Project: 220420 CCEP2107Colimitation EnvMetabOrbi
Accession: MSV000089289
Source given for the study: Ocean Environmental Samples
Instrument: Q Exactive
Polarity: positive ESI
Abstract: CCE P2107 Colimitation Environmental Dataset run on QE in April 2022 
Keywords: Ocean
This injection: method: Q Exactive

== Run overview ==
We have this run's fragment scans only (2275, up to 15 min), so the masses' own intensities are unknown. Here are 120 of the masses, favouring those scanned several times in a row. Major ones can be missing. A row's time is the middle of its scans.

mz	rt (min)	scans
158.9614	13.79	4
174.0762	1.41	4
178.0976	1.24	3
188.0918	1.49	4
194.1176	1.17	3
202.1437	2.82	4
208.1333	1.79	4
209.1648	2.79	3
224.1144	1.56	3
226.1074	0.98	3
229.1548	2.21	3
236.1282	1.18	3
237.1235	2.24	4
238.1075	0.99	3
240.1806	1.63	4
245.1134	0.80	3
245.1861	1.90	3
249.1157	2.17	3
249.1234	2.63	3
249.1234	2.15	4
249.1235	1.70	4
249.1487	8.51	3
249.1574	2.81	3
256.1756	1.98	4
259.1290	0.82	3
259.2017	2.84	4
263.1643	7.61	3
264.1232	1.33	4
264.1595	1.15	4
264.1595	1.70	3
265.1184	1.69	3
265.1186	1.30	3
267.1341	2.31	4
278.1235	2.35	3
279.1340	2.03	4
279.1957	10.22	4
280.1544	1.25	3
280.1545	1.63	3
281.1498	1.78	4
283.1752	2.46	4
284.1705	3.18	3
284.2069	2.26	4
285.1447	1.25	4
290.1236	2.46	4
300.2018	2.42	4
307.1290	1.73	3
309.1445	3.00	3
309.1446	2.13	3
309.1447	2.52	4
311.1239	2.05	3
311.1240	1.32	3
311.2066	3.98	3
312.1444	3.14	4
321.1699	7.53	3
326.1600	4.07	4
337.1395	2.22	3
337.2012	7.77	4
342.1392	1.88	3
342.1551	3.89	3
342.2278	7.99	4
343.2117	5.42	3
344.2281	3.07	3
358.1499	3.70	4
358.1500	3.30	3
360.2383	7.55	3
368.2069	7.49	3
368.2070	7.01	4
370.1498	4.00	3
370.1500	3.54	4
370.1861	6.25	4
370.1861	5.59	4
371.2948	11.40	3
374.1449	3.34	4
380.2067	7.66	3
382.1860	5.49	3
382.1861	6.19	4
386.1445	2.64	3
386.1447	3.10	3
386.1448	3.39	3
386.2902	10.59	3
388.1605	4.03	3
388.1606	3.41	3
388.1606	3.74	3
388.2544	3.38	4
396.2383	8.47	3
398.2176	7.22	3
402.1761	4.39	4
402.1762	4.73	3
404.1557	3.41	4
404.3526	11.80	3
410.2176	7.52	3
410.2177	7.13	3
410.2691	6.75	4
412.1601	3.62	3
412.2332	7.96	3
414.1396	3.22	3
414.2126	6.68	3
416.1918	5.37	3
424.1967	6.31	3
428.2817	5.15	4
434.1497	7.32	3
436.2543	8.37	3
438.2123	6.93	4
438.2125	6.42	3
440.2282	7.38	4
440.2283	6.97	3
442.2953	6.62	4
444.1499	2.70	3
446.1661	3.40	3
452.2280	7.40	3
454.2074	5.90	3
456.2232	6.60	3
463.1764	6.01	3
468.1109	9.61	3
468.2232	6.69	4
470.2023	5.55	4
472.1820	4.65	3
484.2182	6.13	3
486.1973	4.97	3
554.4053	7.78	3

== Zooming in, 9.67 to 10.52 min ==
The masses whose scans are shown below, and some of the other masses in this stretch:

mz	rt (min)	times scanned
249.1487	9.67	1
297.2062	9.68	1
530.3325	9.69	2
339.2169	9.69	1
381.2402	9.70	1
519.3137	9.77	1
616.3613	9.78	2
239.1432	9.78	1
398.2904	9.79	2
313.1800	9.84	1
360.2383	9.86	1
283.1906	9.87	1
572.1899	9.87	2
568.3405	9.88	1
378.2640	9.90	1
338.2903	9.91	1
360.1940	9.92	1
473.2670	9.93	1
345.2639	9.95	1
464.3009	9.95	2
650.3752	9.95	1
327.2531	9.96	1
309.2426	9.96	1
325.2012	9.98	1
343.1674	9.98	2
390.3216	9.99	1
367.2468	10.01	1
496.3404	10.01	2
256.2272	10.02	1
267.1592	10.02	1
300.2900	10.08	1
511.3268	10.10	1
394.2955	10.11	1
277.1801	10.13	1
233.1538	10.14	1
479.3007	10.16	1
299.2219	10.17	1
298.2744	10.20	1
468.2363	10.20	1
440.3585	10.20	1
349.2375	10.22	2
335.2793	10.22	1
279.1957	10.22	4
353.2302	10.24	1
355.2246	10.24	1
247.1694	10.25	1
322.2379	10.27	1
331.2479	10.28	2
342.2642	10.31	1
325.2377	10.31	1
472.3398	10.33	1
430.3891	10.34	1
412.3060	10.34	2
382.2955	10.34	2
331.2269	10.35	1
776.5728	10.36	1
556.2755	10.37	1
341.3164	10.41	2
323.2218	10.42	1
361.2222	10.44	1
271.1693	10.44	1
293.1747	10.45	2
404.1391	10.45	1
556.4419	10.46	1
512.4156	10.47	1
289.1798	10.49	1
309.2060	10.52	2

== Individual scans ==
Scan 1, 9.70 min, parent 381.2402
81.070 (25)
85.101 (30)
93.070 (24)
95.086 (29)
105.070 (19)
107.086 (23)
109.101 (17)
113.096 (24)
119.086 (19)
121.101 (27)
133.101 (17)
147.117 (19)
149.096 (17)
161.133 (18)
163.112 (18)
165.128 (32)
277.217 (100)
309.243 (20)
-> By mass alone: 165.128 C11H17O+, 163.112 C11H15O+, 161.133 C12H17+, 149.096 C10H13O+, 147.117 C11H15+, 133.101 C10H13+, 121.101 C9H13+, 119.086 C9H11+, 113.096 C7H13O+, 109.101 C8H13+, 107.086 C8H11+, 105.070 C8H9+, 95.086 C7H11+, 93.070 C7H9+, 85.101 C6H13+, 81.070 C6H9+. Ranked ion formulas (unconfirmed): C18H38O6P+ 0.27; C23H34NaO3+ 0.10. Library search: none.

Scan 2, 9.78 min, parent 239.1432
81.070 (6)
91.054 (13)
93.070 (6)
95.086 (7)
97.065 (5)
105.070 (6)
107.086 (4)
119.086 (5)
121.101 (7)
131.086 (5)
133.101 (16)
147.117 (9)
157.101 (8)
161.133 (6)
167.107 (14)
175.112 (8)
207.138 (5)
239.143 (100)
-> Ion formula C17H19O+; adduct and structure open. Confidence 0.96.
Assigned peaks: 239.143 precursor; 175.112 C12H15O+ (loss of C5H4); 157.101 C12H13+ (loss of C5H6O); 147.117 C11H15+ (loss of C6H4O); 133.101 C10H13+ (loss of C7H6O); 131.086 C10H11+ (loss of C7H8O); 121.101 C9H13+ (loss of C8H6O); 119.086 C9H11+ (loss of C8H8O); 107.086 C8H11+ (loss of C9H8O); 105.070 C8H9+ (loss of C9H10O); 97.065 C6H9O+ (loss of C11H10); 95.086 C7H11+ (loss of C10H8O); 93.070 C7H9+ (loss of C10H10O); 91.054 C7H7+ (loss of C10H12O); 81.070 C6H9+ (loss of C11H10O)

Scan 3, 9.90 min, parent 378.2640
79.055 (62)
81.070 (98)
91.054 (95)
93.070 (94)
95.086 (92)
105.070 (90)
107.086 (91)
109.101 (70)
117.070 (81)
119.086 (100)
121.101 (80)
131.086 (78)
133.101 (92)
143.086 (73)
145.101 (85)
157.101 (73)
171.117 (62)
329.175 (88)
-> Ion formula C22H36NO4+; adduct and structure open. Confidence 1.00.
Assigned peaks: 171.117 C13H15+; 157.101 C12H13+; 145.101 C11H13+; 143.086 C11H11+; 133.101 C10H13+; 131.086 C10H11+; 121.101 C9H13+; 119.086 C9H11+; 117.070 C9H9+; 109.101 C8H13+; 107.086 C8H11+; 105.070 C8H9+; 95.086 C7H11+; 93.070 C7H9+; 91.054 C7H7+; 81.070 C6H9+; 79.055 C6H7+

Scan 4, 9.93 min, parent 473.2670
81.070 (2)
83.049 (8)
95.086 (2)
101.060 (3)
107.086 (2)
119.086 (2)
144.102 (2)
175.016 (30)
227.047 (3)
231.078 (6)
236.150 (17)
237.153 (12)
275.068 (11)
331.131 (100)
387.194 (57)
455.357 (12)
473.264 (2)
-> Best ion formula, uncertain: C26H42KO5+. This ion alone may not settle the call. Confidence 0.59.
Assigned peaks: 473.264 precursor; 387.194 C21H32KO4+ (loss of C5H10O); 331.131 C17H24KO4+ (loss of C9H18O); 275.068 C13H16KO4+ (loss of C13H26O); 231.078 C12H16KO2+; 175.016 C8H8KO2+; 83.049 C5H7O+

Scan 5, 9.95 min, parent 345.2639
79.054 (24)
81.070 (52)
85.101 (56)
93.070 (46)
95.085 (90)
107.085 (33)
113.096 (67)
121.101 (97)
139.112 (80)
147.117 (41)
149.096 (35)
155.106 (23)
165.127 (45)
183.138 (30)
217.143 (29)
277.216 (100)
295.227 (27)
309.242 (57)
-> Tentatively the lipid FA 18:1;O3 methyl ester (C19H36O5, [M+H]+). Confidence 0.54.
Assigned peaks: 309.242 C19H33O3+ (loss of 2 H2O); 295.227 C18H31O3+; 277.216 C18H29O2+; 217.143 C11H21O4+ (loss of C8H16O); 183.138 C11H19O2+ (loss of C8H18O3); 165.127 C11H17O+; 155.106 C9H15O2+ (loss of C10H22O3); 149.096 C10H13O+; 147.117 C11H15+; 139.112 C9H15O+; 121.101 C9H13+; 113.096 C7H13O+; 107.085 C8H11+; 95.085 C7H11+; 93.070 C7H9+; 85.101 C6H13+; 81.070 C6H9+; 79.054 C6H7+

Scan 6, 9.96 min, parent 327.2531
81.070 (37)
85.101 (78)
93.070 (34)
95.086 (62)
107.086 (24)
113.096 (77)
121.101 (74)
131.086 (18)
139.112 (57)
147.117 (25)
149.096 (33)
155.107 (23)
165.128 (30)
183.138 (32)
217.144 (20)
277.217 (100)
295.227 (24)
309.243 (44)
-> Elutes with scan 5, and together they fit one molecule, C19H36O5, as [M+H]+ there and [M+H-H2O]+ here. The ion is then C19H35O4+.
Assigned peaks: 309.243 C19H33O3+ (loss of H2O); 295.227 C18H31O3+ (loss of CH4O); 277.217 C18H29O2+; 217.144 C11H21O4+ (loss of C8H14); 183.138 C11H19O2+ (loss of C8H16O2); 165.128 C11H17O+ (loss of C8H18O3); 155.107 C9H15O2+ (loss of C10H20O2); 149.096 C10H13O+; 147.117 C11H15+; 139.112 C9H15O+ (loss of C10H20O3); 131.086 C10H11+; 121.101 C9H13+; 113.096 C7H13O+; 107.086 C8H11+; 95.086 C7H11+; 93.070 C7H9+; 85.101 C6H13+; 81.070 C6H9+

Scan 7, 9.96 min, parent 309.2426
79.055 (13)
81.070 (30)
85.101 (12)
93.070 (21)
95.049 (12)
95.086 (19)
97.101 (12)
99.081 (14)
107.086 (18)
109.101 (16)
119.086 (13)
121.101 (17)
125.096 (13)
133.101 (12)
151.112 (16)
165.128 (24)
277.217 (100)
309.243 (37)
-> Appears at about the same time as scan 5, and together they fit one molecule, C19H36O5, as [M+H]+ there and [M+H-2H2O]+ here. The ion is then C19H33O3+.
Assigned peaks: 309.243 precursor; 277.217 C18H29O2+ (loss of CH4O); 165.128 C11H17O+ (loss of C8H16O2); 151.112 C10H15O+ (loss of C9H18O2); 133.101 C10H13+ (loss of C9H20O3); 125.096 C8H13O+ (loss of C11H20O2); 121.101 C9H13+ (loss of C10H20O3); 119.086 C9H11+ (loss of C10H22O3); 109.101 C8H13+; 107.086 C8H11+; 99.081 C6H11O+; 97.101 C7H13+; 95.086 C7H11+; 95.049 C6H7O+; 93.070 C7H9+; 85.101 C6H13+; 81.070 C6H9+; 79.055 C6H7+

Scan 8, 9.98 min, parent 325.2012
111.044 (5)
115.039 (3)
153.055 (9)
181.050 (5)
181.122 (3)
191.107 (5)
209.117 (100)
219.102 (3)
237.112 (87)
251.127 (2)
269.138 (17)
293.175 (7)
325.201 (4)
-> Best ion formula, uncertain: C18H29O5+. Confidence 0.84.
Assigned peaks: 325.201 precursor; 293.175 C17H25O4+ (loss of CH4O); 269.138 C14H21O5+ (loss of C4H8); 237.112 C13H17O4+ (loss of C5H12O); 209.117 C12H17O3+ (loss of C6H12O2); 191.107 C12H15O2+ (loss of C6H14O3); 181.050 C9H9O4+ (loss of C9H20O); 153.055 C8H9O3+ (loss of C10H20O2); 111.044 C6H7O2+

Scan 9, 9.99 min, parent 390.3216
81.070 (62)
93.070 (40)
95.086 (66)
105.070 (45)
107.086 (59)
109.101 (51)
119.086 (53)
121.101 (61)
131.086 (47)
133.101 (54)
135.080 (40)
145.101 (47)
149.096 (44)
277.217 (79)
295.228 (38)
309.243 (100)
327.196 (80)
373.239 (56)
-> By mass alone: 149.096 C10H13O+, 145.101 C11H13+, 135.080 C9H11O+, 133.101 C10H13+, 131.086 C10H11+, 121.101 C9H13+, 119.086 C9H11+, 109.101 C8H13+, 107.086 C8H11+, 105.070 C8H9+, 95.086 C7H11+, 93.070 C7H9+, 81.070 C6H9+. No confident formula. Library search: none.

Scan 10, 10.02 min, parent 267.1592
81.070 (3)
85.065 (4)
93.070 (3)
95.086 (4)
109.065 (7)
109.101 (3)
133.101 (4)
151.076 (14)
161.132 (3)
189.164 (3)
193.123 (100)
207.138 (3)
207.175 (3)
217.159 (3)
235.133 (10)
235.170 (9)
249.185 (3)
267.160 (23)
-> C15H23O4+; most likely C15H22O4 as [M+H]+. No structure assigned. Confidence 0.93.
Assigned peaks: 267.160 precursor; 235.133 C14H19O3+ (loss of CH4O); 193.123 C12H17O2+ (loss of C3H6O2); 151.076 C9H11O2+ (loss of C6H12O2); 109.065 C7H9O+ (loss of C8H14O3); 85.065 C5H9O+ (loss of C10H14O3)

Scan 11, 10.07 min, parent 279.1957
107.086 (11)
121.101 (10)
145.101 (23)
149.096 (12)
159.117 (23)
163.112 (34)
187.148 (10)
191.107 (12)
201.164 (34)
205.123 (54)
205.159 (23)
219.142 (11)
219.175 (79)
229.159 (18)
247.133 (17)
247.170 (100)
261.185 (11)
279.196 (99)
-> Level 3: related to the [M+H]+ ion of Methyl jasmonate, CCC=CCC1C(=O)CCC1CC(=O)OC, with +C4H6 (+54.0470 Da). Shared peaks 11, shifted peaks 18. So [M+H]+ of C17H26O3. The link is tentative.
Assigned peaks: 279.196 precursor; 261.185 C17H25O2+ (loss of H2O); 247.170 C16H23O2+ (loss of CH4O); 229.159 C16H21O+; 219.175 C15H23O+ (loss of C2H4O2); 205.159 C14H21O+ (loss of C3H6O2); 205.123 C13H17O2+ (loss of C4H10O); 201.164 C15H21+ (loss of C2H6O3); 191.107 C12H15O2+ (loss of C5H12O); 187.148 C14H19+ (loss of C3H8O3); 163.112 C11H15O+ (loss of C6H12O2); 159.117 C12H15+ (loss of C5H12O3); 149.096 C10H13O+ (loss of C7H14O2); 145.101 C11H13+ (loss of C6H14O3); 121.101 C9H13+ (loss of C8H14O3); 107.086 C8H11+ (loss of C9H16O3)

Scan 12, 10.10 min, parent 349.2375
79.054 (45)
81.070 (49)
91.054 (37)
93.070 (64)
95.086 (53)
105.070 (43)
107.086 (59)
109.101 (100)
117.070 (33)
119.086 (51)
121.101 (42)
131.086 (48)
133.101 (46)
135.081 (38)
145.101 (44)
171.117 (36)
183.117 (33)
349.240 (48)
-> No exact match. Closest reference: terpestacin, CC1=CCC2(C)C(=O)C(=O)C(=C(C)CO)C2CCC(C)C(O)CCC(C)=CCC1 ([M+H]+ 403.2843), shifted by -54.0470 (-C4H6). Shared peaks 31, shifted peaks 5. That gives C21H32O4 ([M+H]+). The link is tentative.
Assigned peaks: 349.240 precursor; 171.117 C13H15+ (loss of C8H18O4); 145.101 C11H13+; 135.081 C9H11O+; 133.101 C10H13+; 131.086 C10H11+; 121.101 C9H13+; 119.086 C9H11+; 117.070 C9H9+; 109.101 C8H13+; 107.086 C8H11+; 105.070 C8H9+; 95.086 C7H11+; 93.070 C7H9+; 91.054 C7H7+; 81.070 C6H9+; 79.054 C6H7+

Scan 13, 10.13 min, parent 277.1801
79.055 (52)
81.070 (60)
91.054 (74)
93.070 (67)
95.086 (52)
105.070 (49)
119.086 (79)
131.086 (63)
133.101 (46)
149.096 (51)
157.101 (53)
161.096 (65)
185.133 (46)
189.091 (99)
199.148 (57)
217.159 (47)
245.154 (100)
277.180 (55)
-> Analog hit: 12,15-dihydroxy-7-methyl-8-oxabicyclo[11.3.0]hexadeca-2,10-dien-9-one | CC1CCCC=CC2CC(O)CC2C(O)C=CC(=O)O1 | [M+H-H2O]+ | delta +14.0157 | +CH2. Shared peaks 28, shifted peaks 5. Ion formula C17H25O3+. The scaffold is a hypothesis.
Assigned peaks: 277.180 precursor; 245.154 C16H21O2+ (loss of CH4O); 217.159 C15H21O+ (loss of C2H4O2); 199.148 C15H19+ (loss of C2H6O3); 189.091 C12H13O2+ (loss of C5H12O); 185.133 C14H17+ (loss of C3H8O3); 161.096 C11H13O+ (loss of C6H12O2); 157.101 C12H13+ (loss of C5H12O3); 133.101 C10H13+ (loss of C7H12O3); 131.086 C10H11+ (loss of C7H14O3); 119.086 C9H11+ (loss of C8H14O3); 105.070 C8H9+ (loss of C9H16O3); 95.086 C7H11+ (loss of C10H14O3); 93.070 C7H9+ (loss of C10H16O3); 91.054 C7H7+ (loss of C10H18O3); 81.070 C6H9+ (loss of C11H16O3); 79.055 C6H7+ (loss of C11H18O3)

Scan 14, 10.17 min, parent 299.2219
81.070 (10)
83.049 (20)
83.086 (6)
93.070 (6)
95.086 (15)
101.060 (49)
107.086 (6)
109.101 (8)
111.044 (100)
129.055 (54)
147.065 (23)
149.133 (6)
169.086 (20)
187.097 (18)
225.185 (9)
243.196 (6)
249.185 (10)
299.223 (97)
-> C17H31O4+; most likely C17H30O4 as [M+H]+. No structure assigned. Confidence 0.85. Likely class: Fatty Acyls.
Assigned peaks: 299.223 precursor; 249.185 C16H25O2+; 243.196 C14H27O3+ (loss of C3H4O); 225.185 C14H25O2+ (loss of C3H6O2); 187.097 C9H15O4+ (loss of C8H16); 169.086 C9H13O3+ (loss of C8H18O); 149.133 C11H17+ (loss of C6H14O4); 147.065 C6H11O4+ (loss of C11H20); 129.055 C6H9O3+ (loss of C11H22O); 111.044 C6H7O2+ (loss of C11H24O2); 109.101 C8H13+ (loss of C9H18O4); 107.086 C8H11+ (loss of C9H20O4); 101.060 C5H9O2+ (loss of C12H22O2); 95.086 C7H11+; 93.070 C7H9+; 83.086 C6H11+; 83.049 C5H7O+; 81.070 C6H9+

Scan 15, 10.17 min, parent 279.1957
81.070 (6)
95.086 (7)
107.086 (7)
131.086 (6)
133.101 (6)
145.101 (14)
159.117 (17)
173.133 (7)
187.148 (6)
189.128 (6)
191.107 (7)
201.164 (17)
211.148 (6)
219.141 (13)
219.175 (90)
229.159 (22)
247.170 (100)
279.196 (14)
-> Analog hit: Methyl jasmonate | CCC=CCC1C(=O)CCC1CC(=O)OC | [M+H]+ | delta +54.0470 | +C4H6. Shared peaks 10, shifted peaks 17. So [M+H]+ of C17H26O3. Treat the relationship as a lead only.
Assigned peaks: 279.196 precursor; 247.170 C16H23O2+ (loss of CH4O); 229.159 C16H21O+; 219.175 C15H23O+ (loss of C2H4O2); 201.164 C15H21+ (loss of C2H6O3); 191.107 C12H15O2+ (loss of C5H12O); 189.128 C13H17O+ (loss of C4H10O2); 187.148 C14H19+ (loss of C3H8O3); 173.133 C13H17+ (loss of C4H10O3); 159.117 C12H15+ (loss of C5H12O3); 145.101 C11H13+ (loss of C6H14O3); 133.101 C10H13+ (loss of C7H14O3); 131.086 C10H11+ (loss of C7H16O3); 107.086 C8H11+ (loss of C9H16O3); 95.086 C7H11+ (loss of C10H16O3); 81.070 C6H9+ (loss of C11H18O3)

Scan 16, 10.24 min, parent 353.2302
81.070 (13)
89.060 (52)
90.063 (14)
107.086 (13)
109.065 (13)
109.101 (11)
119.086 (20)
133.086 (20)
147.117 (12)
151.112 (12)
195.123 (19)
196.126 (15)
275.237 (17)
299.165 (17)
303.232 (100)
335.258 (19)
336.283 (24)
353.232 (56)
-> C18H34NaO5+; most likely C18H34O5 as [M+Na]+. No structure assigned. This ion alone may not settle the call. Confidence 0.92.
Assigned peaks: 353.232 precursor; 195.123 C8H19O5+ (loss of C10H15Na); 151.112 C10H15O+; 147.117 C11H15+; 119.086 C9H11+; 109.101 C8H13+; 109.065 C7H9O+; 107.086 C8H11+; 81.070 C6H9+

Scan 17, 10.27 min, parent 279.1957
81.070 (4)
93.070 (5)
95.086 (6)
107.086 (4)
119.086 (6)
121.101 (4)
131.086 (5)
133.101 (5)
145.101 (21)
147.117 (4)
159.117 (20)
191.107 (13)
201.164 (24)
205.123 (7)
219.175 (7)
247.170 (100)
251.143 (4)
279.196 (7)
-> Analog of Methyl jasmonate (CCC=CCC1C(=O)CCC1CC(=O)OC); mass difference +54.0470, +C4H6. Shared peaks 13, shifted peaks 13. Likely C17H26O3, observed as [M+H]+. Treat the relationship as a lead only.
Assigned peaks: 279.196 precursor; 247.170 C16H23O2+ (loss of CH4O); 219.175 C15H23O+ (loss of C2H4O2); 205.123 C13H17O2+ (loss of C4H10O); 201.164 C15H21+ (loss of C2H6O3); 191.107 C12H15O2+ (loss of C5H12O); 159.117 C12H15+ (loss of C5H12O3); 147.117 C11H15+ (loss of C6H12O3); 145.101 C11H13+ (loss of C6H14O3); 133.101 C10H13+ (loss of C7H14O3); 131.086 C10H11+ (loss of C7H16O3); 121.101 C9H13+ (loss of C8H14O3); 119.086 C9H11+ (loss of C8H16O3); 107.086 C8H11+ (loss of C9H16O3); 95.086 C7H11+ (loss of C10H16O3); 93.070 C7H9+ (loss of C10H18O3); 81.070 C6H9+ (loss of C11H18O3)

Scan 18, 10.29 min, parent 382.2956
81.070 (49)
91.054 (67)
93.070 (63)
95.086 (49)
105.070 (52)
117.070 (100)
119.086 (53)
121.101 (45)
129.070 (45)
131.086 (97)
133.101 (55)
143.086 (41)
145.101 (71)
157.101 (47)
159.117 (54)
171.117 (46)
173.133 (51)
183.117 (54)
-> Ion formula C22H40NO4+; adduct and structure open. Confidence 0.98.
Assigned peaks: 183.117 C14H15+; 173.133 C13H17+; 171.117 C13H15+; 159.117 C12H15+; 157.101 C12H13+; 145.101 C11H13+; 143.086 C11H11+; 133.101 C10H13+; 131.086 C10H11+; 129.070 C10H9+; 121.101 C9H13+; 119.086 C9H11+; 117.070 C9H9+; 105.070 C8H9+; 95.086 C7H11+; 93.070 C7H9+; 91.054 C7H7+; 81.070 C6H9+

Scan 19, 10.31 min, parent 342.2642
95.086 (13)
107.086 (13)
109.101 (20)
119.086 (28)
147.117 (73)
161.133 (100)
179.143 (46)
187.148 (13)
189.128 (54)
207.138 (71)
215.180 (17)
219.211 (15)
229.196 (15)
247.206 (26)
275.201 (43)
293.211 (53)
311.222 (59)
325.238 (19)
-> Best ion formula, uncertain: C19H36NO4+. Confidence 0.85.
Assigned peaks: 325.238 C19H33O4+ (loss of NH3); 311.222 C18H31O4+ (loss of CH5N); 293.211 C18H29O3+; 275.201 C18H27O2+; 247.206 C17H27O+; 229.196 C17H25+; 219.211 C16H27+ (loss of C3H9NO4); 215.180 C16H23+; 187.148 C14H19+; 179.143 C12H19O+ (loss of C7H17NO3); 161.133 C12H17+; 147.117 C11H15+; 119.086 C9H11+; 109.101 C8H13+; 107.086 C8H11+; 95.086 C7H11+

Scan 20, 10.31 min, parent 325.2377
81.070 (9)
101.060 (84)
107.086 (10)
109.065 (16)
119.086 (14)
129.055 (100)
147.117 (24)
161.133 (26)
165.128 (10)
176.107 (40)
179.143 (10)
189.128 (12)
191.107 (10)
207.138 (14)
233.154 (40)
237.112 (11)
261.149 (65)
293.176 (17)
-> Best ion formula, uncertain: C19H33O4+. This ion alone may not settle the call. Confidence 0.83.
Assigned peaks: 207.138 C13H19O2+ (loss of C6H14O2); 179.143 C12H19O+ (loss of C7H14O3); 165.128 C11H17O+ (loss of C8H16O3); 161.133 C12H17+ (loss of C7H16O4); 147.117 C11H15+ (loss of C8H18O4); 129.055 C6H9O3+ (loss of C13H24O); 119.086 C9H11+; 109.065 C7H9O+; 107.086 C8H11+; 101.060 C5H9O2+; 81.070 C6H9+

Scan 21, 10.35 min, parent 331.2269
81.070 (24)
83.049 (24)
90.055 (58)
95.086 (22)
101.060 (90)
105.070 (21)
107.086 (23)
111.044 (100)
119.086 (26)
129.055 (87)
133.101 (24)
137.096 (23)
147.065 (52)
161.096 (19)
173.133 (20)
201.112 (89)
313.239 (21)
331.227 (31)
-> Ion formula C21H31O3+; adduct and structure open. Confidence 1.00.
Assigned peaks: 331.227 precursor; 173.133 C13H17+ (loss of C8H14O3); 161.096 C11H13O+ (loss of C10H18O2); 137.096 C9H13O+ (loss of C12H18O2); 133.101 C10H13+ (loss of C11H18O3); 129.055 C6H9O3+; 119.086 C9H11+; 111.044 C6H7O2+; 107.086 C8H11+; 105.070 C8H9+; 101.060 C5H9O2+; 95.086 C7H11+; 83.049 C5H7O+; 81.070 C6H9+

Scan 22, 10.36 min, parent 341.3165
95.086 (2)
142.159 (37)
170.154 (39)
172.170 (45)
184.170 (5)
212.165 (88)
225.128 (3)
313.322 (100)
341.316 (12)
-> C20H41N2O2+; most likely C20H40N2O2 as [M+H]+. No structure assigned. Confidence 0.99.
Assigned peaks: 341.316 precursor; 313.322 C19H41N2O+ (loss of CO); 212.165 C12H22NO2+ (loss of C8H19N); 184.170 C11H22NO+ (loss of C9H19NO); 172.170 C10H22NO+ (loss of C10H19NO); 170.154 C10H20NO+ (loss of C10H21NO); 142.159 C9H20N+ (loss of C11H21NO2)

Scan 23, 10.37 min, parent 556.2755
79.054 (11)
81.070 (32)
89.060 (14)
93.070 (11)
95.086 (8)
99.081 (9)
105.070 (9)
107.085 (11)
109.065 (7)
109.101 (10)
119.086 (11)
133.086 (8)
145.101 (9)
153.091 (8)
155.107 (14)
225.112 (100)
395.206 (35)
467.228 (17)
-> C27H42NO11+; most likely C27H38O11 as [M+NH4]+. No structure assigned. Confidence 0.98. Likely class: Carboxylic acids and derivatives.
Candidates for C27H38O11 [M+NH4]+, with the chance of each: C=CC(=O)OCC(CC)(COCCC(=O)OCC(CC)(COC(=O)C=C)COC(=O)C=C)COC(=O)C=C 16%; none of these 84%
Assigned peaks: 467.228 C24H35O9+ (loss of C3H7NO2); 395.206 C21H31O7+ (loss of C6H11NO4); 225.112 C12H17O4+; 155.107 C9H15O2+; 153.091 C9H13O2+; 145.101 C11H13+; 133.086 C6H13O3+; 119.086 C9H11+; 109.101 C8H13+; 109.065 C7H9O+; 107.085 C8H11+; 105.070 C8H9+; 99.081 C6H11O+; 95.086 C7H11+; 93.070 C7H9+; 89.060 C4H9O2+; 81.070 C6H9+; 79.054 C6H7+

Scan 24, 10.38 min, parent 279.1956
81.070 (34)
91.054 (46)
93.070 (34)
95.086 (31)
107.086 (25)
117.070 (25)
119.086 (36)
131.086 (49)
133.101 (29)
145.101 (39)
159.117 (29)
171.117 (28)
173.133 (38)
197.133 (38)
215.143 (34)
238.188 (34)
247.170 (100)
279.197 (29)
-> Ion formula C17H27O3+; adduct and structure open. Confidence 0.99.
Assigned peaks: 279.197 precursor; 247.170 C16H23O2+ (loss of CH4O); 215.143 C15H19O+; 197.133 C15H17+; 173.133 C13H17+ (loss of C4H10O3); 159.117 C12H15+ (loss of C5H12O3); 145.101 C11H13+ (loss of C6H14O3); 133.101 C10H13+ (loss of C7H14O3); 131.086 C10H11+ (loss of C7H16O3); 119.086 C9H11+ (loss of C8H16O3); 117.070 C9H9+ (loss of C8H18O3); 107.086 C8H11+ (loss of C9H16O3); 95.086 C7H11+ (loss of C10H16O3); 93.070 C7H9+ (loss of C10H18O3); 91.054 C7H7+ (loss of C10H20O3); 81.070 C6H9+ (loss of C11H18O3)

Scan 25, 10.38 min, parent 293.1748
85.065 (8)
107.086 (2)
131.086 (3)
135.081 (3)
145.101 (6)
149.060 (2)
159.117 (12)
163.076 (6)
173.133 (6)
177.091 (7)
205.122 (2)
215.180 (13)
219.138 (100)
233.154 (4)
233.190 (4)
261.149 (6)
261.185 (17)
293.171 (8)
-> Ion formula C17H25O4+; adduct and structure open. Confidence 1.00.
Assigned peaks: 261.149 C16H21O3+ (loss of CH4O); 219.138 C14H19O2+ (loss of C3H6O2); 215.180 C16H23+ (loss of CH2O4); 177.091 C11H13O2+ (loss of C6H12O2); 173.133 C13H17+ (loss of C4H8O4); 163.076 C10H11O2+ (loss of C7H14O2); 159.117 C12H15+ (loss of C5H10O4); 145.101 C11H13+ (loss of C6H12O4); 85.065 C5H9O+

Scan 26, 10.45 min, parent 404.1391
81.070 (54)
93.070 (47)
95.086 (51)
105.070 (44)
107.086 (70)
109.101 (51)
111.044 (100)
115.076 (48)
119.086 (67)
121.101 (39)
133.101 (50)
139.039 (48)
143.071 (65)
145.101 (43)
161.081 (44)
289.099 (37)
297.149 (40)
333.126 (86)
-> By mass alone: 161.081 C7H13O4+, 145.101 C11H13+, 143.071 C7H11O3+, 139.039 C7H7O3+, 133.101 C10H13+, 121.101 C9H13+, 119.086 C9H11+, 115.076 C6H11O2+, 111.044 C6H7O2+, 109.101 C8H13+, 107.086 C8H11+, 105.070 C8H9+, 95.086 C7H11+, 93.070 C7H9+, 81.070 C6H9+. No confident formula. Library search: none.

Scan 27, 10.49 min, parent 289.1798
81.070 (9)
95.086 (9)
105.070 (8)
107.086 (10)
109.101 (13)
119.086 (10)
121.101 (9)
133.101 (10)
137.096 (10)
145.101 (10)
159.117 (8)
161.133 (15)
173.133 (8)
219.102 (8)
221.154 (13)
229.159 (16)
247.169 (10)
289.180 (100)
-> Ion formula C18H25O3+; adduct and structure open. Confidence 1.00.
Assigned peaks: 289.180 precursor; 247.169 C16H23O2+ (loss of C2H2O); 229.159 C16H21O+ (loss of C2H4O2); 221.154 C14H21O2+ (loss of C4H4O); 219.102 C13H15O3+ (loss of C5H10); 173.133 C13H17+ (loss of C5H8O3); 161.133 C12H17+ (loss of C6H8O3); 159.117 C12H15+ (loss of C6H10O3); 145.101 C11H13+ (loss of C7H12O3); 137.096 C9H13O+ (loss of C9H12O2); 133.101 C10H13+ (loss of C8H12O3); 121.101 C9H13+ (loss of C9H12O3); 119.086 C9H11+ (loss of C9H14O3); 109.101 C8H13+ (loss of C10H12O3); 107.086 C8H11+ (loss of C10H14O3); 105.070 C8H9+ (loss of C10H16O3); 95.086 C7H11+ (loss of C11H14O3); 81.070 C6H9+

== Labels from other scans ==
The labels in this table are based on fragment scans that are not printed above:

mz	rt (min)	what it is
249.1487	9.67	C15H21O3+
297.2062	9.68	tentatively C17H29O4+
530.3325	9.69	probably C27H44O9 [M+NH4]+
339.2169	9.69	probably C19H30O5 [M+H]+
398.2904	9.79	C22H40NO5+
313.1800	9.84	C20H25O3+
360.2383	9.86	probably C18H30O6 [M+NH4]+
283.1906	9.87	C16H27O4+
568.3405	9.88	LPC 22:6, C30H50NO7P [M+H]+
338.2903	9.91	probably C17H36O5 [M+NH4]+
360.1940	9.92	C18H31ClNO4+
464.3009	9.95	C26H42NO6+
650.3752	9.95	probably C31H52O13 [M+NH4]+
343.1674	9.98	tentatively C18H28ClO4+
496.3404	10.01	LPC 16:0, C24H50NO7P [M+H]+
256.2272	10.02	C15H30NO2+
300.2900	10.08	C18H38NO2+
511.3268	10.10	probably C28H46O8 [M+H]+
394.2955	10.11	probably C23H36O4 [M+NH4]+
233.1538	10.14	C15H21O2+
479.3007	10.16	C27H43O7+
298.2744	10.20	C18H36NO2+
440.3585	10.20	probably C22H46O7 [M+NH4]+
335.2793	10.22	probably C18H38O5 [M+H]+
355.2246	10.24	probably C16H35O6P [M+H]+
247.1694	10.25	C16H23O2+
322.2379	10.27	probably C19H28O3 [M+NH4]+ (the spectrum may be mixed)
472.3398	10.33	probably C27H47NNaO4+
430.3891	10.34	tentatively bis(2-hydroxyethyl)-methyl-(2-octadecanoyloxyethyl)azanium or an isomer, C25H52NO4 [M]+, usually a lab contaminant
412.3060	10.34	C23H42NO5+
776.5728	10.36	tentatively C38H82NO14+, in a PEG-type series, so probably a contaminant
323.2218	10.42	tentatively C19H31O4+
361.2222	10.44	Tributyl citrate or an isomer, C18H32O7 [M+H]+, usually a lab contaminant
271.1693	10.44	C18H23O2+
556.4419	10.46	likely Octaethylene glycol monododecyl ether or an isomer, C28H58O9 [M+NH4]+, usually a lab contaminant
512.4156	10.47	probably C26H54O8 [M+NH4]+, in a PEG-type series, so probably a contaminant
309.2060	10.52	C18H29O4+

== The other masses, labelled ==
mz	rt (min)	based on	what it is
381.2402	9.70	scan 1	not assigned
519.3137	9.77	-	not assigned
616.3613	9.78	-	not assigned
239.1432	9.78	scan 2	C17H19O+
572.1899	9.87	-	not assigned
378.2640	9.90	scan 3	C22H36NO4+
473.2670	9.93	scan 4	tentatively C26H42KO5+
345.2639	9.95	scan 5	tentatively FA 18:1;O3 methyl ester, C19H36O5 [M+H]+
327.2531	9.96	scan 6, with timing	probably [M+H-H2O]+ of the molecule that gives 345.2639 (tentatively FA 18:1;O3 methyl ester)
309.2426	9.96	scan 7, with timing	probably [M+H-2H2O]+ of the molecule that gives 345.2639 (tentatively FA 18:1;O3 methyl ester)
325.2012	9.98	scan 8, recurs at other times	tentatively C18H29O5+ (perhaps background, or a peak's tail)
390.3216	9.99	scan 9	not assigned
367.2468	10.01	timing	probably [M+Na]+ of the molecule that gives 345.2639 (tentatively FA 18:1;O3 methyl ester)
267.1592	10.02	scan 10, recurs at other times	probably C15H22O4 [M+H]+ (perhaps background, or a peak's tail)
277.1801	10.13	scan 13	C17H25O3+
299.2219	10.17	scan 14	probably C17H30O4 [M+H]+
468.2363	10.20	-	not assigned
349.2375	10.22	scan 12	probably C21H32O4 [M+H]+
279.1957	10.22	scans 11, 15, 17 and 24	probably C17H26O3 [M+H]+
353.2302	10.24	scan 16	probably C18H34O5 [M+Na]+
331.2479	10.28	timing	probably [M+H]+ of the molecule that gives 353.2302 (C18H34O5)
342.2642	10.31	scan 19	tentatively C19H36NO4+
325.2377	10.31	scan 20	tentatively C19H33O4+
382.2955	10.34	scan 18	C22H40NO4+
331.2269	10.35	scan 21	C21H31O3+
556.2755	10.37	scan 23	probably C27H38O11 [M+NH4]+
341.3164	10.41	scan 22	probably C20H40N2O2 [M+H]+
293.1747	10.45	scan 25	C17H25O4+
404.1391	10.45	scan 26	not assigned
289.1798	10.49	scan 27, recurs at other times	C18H25O3+ (perhaps background, or a peak's tail)

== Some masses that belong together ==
- At 9.95 min, 4 masses probably come from one molecule, tentatively FA 18:1;O3 methyl ester (C19H36O5): 345.2639 [M+H]+, 367.2468 [M+Na]+, 327.2531 [M+H-H2O]+ and 309.2426 [M+H-2H2O]+.
- At 10.24 min, 2 masses probably come from one molecule, C18H34O5: 353.2302 [M+Na]+ and 331.2479 [M+H]+.